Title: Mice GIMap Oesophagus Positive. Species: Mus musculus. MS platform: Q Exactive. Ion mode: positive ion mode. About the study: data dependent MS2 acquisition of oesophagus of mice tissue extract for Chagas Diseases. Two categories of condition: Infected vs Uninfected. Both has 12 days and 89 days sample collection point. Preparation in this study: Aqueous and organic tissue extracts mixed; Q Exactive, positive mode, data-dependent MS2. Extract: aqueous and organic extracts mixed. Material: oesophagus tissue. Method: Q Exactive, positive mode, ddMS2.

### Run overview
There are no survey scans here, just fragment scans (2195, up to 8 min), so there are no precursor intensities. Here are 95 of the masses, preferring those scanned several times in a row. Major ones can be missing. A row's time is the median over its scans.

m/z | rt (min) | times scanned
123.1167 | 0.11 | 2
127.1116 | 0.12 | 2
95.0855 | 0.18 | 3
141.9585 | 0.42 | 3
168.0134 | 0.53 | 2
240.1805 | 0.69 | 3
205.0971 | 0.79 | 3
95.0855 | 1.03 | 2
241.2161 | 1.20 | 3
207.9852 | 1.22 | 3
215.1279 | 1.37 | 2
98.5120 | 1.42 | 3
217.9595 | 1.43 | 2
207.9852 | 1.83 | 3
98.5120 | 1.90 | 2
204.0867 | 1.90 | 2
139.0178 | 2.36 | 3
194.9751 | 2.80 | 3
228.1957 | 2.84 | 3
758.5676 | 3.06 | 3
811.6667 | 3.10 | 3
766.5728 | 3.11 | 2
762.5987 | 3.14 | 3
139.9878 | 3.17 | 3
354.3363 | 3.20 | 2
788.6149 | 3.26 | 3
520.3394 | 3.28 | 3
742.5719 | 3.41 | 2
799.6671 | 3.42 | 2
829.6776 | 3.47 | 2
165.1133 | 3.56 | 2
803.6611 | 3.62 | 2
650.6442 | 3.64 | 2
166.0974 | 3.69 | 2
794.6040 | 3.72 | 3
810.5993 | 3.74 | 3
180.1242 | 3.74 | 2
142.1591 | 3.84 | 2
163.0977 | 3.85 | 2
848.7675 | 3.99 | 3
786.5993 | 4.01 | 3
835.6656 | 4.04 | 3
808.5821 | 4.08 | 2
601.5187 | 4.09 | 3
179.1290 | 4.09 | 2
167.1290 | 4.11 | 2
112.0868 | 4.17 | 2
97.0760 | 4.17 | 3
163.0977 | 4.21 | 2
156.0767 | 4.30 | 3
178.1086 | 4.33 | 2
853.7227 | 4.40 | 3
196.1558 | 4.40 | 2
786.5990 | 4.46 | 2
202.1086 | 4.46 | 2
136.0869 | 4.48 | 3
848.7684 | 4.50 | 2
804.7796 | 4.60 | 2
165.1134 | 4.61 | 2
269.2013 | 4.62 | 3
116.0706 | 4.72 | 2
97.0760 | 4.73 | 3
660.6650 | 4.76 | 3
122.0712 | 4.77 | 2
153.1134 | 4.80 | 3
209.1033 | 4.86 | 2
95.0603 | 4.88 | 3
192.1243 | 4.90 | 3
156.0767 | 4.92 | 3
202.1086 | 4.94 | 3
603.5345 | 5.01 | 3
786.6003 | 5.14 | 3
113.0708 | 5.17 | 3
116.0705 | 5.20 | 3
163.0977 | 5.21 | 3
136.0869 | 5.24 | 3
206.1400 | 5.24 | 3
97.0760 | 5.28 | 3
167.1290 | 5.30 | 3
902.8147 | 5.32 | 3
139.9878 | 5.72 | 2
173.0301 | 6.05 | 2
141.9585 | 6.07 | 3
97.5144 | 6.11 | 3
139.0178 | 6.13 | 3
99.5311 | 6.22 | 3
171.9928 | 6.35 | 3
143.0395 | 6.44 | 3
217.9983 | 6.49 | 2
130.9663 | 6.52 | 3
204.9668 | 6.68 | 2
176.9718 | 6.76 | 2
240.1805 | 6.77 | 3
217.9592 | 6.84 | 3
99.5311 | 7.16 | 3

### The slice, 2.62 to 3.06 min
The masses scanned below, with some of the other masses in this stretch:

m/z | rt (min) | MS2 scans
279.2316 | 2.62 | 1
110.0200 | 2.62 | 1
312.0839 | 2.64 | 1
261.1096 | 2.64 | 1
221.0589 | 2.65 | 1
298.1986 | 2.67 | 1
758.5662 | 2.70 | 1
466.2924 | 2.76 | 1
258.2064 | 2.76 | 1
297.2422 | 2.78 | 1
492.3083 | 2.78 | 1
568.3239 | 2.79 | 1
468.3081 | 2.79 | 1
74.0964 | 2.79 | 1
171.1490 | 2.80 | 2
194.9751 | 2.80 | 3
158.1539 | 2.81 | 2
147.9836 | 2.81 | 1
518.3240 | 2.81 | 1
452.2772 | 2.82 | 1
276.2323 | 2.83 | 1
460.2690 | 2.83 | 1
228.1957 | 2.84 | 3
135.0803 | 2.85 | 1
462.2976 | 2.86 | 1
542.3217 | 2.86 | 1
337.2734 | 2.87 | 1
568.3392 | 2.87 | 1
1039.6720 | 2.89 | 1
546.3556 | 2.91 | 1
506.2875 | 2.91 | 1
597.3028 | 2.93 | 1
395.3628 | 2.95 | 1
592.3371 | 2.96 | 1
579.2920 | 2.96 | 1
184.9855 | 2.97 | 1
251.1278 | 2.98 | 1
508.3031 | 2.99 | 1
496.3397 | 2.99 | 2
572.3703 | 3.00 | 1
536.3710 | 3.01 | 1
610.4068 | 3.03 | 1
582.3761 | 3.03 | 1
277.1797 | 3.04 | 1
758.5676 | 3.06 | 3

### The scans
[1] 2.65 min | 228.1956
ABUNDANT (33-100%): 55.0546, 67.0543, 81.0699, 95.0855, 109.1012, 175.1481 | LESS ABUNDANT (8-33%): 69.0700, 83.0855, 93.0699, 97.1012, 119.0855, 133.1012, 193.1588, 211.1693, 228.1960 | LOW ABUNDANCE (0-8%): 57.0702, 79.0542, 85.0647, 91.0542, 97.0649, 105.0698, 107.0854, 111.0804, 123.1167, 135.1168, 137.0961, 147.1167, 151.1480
Ion formula C13H26NO2+; adduct and structure open. (p = 1.00)

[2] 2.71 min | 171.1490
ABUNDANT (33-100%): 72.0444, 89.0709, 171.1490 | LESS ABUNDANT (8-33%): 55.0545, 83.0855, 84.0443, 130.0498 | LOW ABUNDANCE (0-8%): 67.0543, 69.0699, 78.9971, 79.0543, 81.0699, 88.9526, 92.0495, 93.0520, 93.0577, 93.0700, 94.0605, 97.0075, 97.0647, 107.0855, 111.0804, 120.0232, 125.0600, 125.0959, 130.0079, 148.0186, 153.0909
C9H19N2O+; most likely C9H18N2O as [M+H]+. No structure assigned. (p = 0.91).
Candidates for C9H18N2O [M+H]+, with the chance of each: 32% 3-Cyclohexyl-1,1-dimethylurea, CN(C)C(=O)NC1CCCCC1; 68% not listed

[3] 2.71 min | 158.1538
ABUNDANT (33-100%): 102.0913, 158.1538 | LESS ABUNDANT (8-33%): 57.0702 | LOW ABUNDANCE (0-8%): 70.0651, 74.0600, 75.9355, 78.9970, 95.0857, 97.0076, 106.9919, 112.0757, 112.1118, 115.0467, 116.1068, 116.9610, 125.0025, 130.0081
Assigned ions: 102.0913 C5H12NO+, 57.0702 C4H9+. C9H20NO+; most likely C9H19NO as [M+H]+. No structure assigned. (p = 0.95)

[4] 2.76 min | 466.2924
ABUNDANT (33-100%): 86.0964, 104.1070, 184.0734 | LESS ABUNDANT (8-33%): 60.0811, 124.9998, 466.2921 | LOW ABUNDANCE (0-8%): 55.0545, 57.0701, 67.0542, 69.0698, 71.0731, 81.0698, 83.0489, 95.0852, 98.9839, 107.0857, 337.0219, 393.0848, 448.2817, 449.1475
Lipid: LPC 14:1 (C22H44NO7P, [M+H]+).

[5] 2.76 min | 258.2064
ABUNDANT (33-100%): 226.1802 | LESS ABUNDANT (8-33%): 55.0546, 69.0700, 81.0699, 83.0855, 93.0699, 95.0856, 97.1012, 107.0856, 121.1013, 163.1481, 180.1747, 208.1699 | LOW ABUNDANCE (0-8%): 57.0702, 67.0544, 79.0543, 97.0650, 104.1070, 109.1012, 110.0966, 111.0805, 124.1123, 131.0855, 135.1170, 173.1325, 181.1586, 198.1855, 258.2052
Ion formula C14H28NO3+; adduct and structure open. (p = 1.00)

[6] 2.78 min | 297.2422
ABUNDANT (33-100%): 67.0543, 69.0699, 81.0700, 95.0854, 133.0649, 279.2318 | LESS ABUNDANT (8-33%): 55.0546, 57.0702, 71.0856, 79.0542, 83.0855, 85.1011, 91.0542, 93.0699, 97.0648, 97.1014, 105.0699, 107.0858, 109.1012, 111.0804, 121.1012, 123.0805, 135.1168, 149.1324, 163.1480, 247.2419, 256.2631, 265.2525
Ion formula C18H33O3+; adduct and structure open. (p = 1.00)

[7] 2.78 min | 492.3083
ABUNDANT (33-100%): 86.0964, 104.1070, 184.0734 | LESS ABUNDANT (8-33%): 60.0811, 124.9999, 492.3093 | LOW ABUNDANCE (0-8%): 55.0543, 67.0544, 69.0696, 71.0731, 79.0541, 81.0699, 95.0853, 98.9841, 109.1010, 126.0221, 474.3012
Fragments: 184.0734 C5H15NO4P+, 104.1070 C5H14NO+, 86.0964 C5H12N+. LPC 16:2, C24H46NO7P, [M+H]+; lysophosphatidylcholine by its class-specific fragments. The chain is known only by its carbons and double bonds.

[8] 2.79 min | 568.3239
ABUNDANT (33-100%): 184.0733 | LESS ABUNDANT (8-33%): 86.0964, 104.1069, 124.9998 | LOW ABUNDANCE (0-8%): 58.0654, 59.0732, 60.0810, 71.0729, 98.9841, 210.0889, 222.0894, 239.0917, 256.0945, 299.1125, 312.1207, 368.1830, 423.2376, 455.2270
Tentatively the lipid PC 18:1;O2 (C26H50NO10P, [M+H]+). (p = 0.67)

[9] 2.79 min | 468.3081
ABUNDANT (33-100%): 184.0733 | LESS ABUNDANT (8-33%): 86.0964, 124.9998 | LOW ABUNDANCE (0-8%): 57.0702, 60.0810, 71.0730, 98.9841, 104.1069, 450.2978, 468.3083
Fragments: 184.0733 C5H15NO4P+, 86.0964 C5H12N+. [M+H]+ of LPC 14:0, C22H46NO7P (rule-based lipid annotation).

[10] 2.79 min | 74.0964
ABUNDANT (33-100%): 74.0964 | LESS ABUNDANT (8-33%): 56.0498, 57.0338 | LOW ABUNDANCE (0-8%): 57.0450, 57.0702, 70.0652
Losses from the precursor: NH3 to 57.0702. Best ion formula, uncertain: C4H12N+.

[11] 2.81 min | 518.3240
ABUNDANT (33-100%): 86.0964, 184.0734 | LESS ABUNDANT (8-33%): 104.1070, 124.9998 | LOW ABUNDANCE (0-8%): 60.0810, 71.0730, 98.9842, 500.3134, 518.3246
Assigned ions: 184.0734 C5H15NO4P+, 124.9998 C2H6O4P+, 104.1070 C5H14NO+, 86.0964 C5H12N+. Level 3: LPC 18:3 | C26H48NO7P | [M+H]+.

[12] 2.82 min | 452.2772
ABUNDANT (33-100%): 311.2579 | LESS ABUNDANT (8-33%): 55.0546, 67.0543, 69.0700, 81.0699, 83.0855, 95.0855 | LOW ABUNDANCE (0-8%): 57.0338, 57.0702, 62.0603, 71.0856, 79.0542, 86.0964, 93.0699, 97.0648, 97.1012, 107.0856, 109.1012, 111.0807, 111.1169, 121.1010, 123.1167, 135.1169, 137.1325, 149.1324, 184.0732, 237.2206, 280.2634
Fragment formulas: 311.2579 C19H35O3+, 81.0699 C6H9+, 69.0700 C5H9+. lysophosphatidylethanolamine; LPE 16:1; C21H42NO7P; [M+H]+.

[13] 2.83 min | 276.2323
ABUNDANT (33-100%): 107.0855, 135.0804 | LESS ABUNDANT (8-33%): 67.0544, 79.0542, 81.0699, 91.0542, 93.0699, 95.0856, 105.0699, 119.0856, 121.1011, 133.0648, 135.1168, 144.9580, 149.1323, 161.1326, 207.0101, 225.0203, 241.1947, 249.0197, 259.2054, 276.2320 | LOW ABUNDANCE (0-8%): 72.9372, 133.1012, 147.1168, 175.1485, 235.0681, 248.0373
Losses from the precursor: NH3 to 259.2054. Assigned ions: 135.0804 C9H11O+, 107.0855 C8H11+, 93.0699 C7H9+, 91.0542 C7H7+. Best ion formula, uncertain: C18H30NO+. (p = 0.80)

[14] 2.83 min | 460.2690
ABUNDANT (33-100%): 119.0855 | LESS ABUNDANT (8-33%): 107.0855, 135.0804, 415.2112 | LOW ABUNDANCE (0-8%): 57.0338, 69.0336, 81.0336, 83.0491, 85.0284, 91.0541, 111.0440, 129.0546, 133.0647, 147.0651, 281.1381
Level 4: C26H38NO6+.

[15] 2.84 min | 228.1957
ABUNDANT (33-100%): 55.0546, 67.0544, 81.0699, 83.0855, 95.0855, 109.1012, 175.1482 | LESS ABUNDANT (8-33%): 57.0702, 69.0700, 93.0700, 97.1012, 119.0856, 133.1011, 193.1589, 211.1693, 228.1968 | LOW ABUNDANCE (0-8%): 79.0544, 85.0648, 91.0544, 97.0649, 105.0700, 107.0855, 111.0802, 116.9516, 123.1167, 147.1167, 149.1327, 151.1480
Ion formula C13H26NO2+; adduct and structure open. (p = 1.00)

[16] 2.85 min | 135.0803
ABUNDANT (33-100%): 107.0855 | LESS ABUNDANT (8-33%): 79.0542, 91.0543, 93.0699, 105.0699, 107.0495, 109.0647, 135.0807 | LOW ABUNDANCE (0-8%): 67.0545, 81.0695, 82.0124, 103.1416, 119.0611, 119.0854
Peaks explained: 107.0855 C8H11+, 107.0495 C7H7O+, 105.0699 C8H9+, 93.0699 C7H9+, 91.0543 C7H7+, 79.0542 C6H7+. Ion formula C9H11O+; adduct and structure open. (p = 1.00)

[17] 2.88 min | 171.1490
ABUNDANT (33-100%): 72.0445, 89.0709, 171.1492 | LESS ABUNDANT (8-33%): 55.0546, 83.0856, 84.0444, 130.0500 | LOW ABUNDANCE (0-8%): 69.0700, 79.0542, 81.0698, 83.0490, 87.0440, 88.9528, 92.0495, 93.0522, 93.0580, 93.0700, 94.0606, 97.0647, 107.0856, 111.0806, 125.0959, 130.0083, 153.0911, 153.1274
Fragment formulas: 89.0709 C3H9N2O+, 84.0444 C4H6NO+, 83.0856 C6H11+, 72.0445 C3H6NO+, 69.0700 C5H9+, 55.0546 C4H7+. C9H19N2O+; most likely C9H18N2O as [M+H]+. No structure assigned. (p = 0.91).
Candidates for C9H18N2O [M+H]+, with the chance of each: 14% 3-Cyclohexyl-1,1-dimethylurea, CN(C)C(=O)NC1CCCCC1; 86% not listed

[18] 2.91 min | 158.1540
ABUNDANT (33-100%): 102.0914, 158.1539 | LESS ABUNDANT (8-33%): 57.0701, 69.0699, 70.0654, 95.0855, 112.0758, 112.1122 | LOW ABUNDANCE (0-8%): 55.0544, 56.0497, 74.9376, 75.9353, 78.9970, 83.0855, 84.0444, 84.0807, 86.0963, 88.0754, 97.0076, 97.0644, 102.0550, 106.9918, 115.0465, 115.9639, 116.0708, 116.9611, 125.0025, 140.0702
Assigned ions: 112.1122 C7H14N+, 102.0914 C5H12NO+. C9H20NO+; most likely C9H19NO as [M+H]+. No structure assigned. (p = 0.94).
Candidates for C9H19NO [M+H]+, with the chance of each: 11% N,N-dibutylformamide, CCCCN(C=O)CCCC; 4% N-(2-methylpropyl)pentanamide, CCCCC(=O)NCC(C)C; 85% not listed

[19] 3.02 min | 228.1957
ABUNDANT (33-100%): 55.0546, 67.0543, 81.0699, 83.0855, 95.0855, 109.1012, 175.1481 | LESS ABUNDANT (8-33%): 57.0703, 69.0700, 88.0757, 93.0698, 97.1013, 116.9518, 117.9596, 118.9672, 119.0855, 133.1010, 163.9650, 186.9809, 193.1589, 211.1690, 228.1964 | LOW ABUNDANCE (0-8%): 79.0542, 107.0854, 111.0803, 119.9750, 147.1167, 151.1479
Ion formula C13H26NO2+; adduct and structure open. (p = 1.00)

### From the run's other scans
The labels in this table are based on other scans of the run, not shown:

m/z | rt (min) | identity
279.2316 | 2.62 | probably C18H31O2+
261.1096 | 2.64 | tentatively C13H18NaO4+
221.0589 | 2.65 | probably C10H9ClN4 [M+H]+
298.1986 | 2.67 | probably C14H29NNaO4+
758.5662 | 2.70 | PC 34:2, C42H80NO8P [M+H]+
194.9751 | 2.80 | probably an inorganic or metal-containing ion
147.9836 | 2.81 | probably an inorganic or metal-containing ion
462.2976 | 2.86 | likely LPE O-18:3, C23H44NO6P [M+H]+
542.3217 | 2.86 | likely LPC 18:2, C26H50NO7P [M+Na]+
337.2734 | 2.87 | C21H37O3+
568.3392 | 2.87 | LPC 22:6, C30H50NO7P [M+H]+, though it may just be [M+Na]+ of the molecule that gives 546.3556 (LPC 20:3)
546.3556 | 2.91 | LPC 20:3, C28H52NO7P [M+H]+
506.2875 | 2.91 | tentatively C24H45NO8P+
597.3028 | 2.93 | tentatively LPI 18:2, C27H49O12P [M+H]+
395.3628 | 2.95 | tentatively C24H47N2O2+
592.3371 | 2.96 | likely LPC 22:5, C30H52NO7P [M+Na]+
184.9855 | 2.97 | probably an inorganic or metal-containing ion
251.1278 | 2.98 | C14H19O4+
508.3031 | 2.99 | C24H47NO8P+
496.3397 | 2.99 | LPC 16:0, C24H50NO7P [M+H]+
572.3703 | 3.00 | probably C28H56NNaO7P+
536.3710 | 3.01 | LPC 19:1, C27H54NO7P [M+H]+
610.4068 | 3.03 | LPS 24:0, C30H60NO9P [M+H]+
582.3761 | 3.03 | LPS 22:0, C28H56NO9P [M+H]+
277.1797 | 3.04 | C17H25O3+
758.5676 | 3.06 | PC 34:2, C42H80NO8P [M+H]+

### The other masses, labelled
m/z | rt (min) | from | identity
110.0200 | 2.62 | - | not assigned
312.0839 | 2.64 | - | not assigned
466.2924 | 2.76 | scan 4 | LPC 14:1, C22H44NO7P [M+H]+
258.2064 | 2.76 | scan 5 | C14H28NO3+
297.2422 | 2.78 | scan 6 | C18H33O3+
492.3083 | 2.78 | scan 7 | LPC 16:2, C24H46NO7P [M+H]+
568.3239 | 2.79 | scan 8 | tentatively PC 18:1;O2, C26H50NO10P [M+H]+
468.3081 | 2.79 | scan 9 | LPC 14:0, C22H46NO7P [M+H]+
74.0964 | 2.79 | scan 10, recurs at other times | tentatively C4H12N+ (perhaps background, or a peak's tail)
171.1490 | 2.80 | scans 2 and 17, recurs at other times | probably C9H18N2O [M+H]+ (perhaps background, or a peak's tail)
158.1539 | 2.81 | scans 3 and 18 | probably C9H19NO [M+H]+
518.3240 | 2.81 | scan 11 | LPC 18:3, C26H48NO7P [M+H]+
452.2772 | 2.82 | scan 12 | LPE 16:1, C21H42NO7P [M+H]+
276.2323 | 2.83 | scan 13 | tentatively C18H30NO+
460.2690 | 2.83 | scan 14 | C26H38NO6+
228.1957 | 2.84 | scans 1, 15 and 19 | C13H26NO2+
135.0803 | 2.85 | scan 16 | C9H11O+
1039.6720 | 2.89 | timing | probably [2M+H]+ of the molecule that gives 542.3217 (likely LPC 18:2)
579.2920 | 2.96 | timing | probably [M+H-H2O]+ of the molecule that gives 597.3028 (tentatively LPI 18:2)

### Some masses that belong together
- At 2.86 min, 2 masses probably come from one molecule, likely LPC 18:2 (C26H50NO7P): 542.3217 [M+Na]+ and 1039.6720 [2M+H]+.
- At 2.93 min, 2 masses probably come from one molecule, tentatively LPI 18:2 (C27H49O12P): 597.3028 [M+H]+ and 579.2920 [M+H-H2O]+.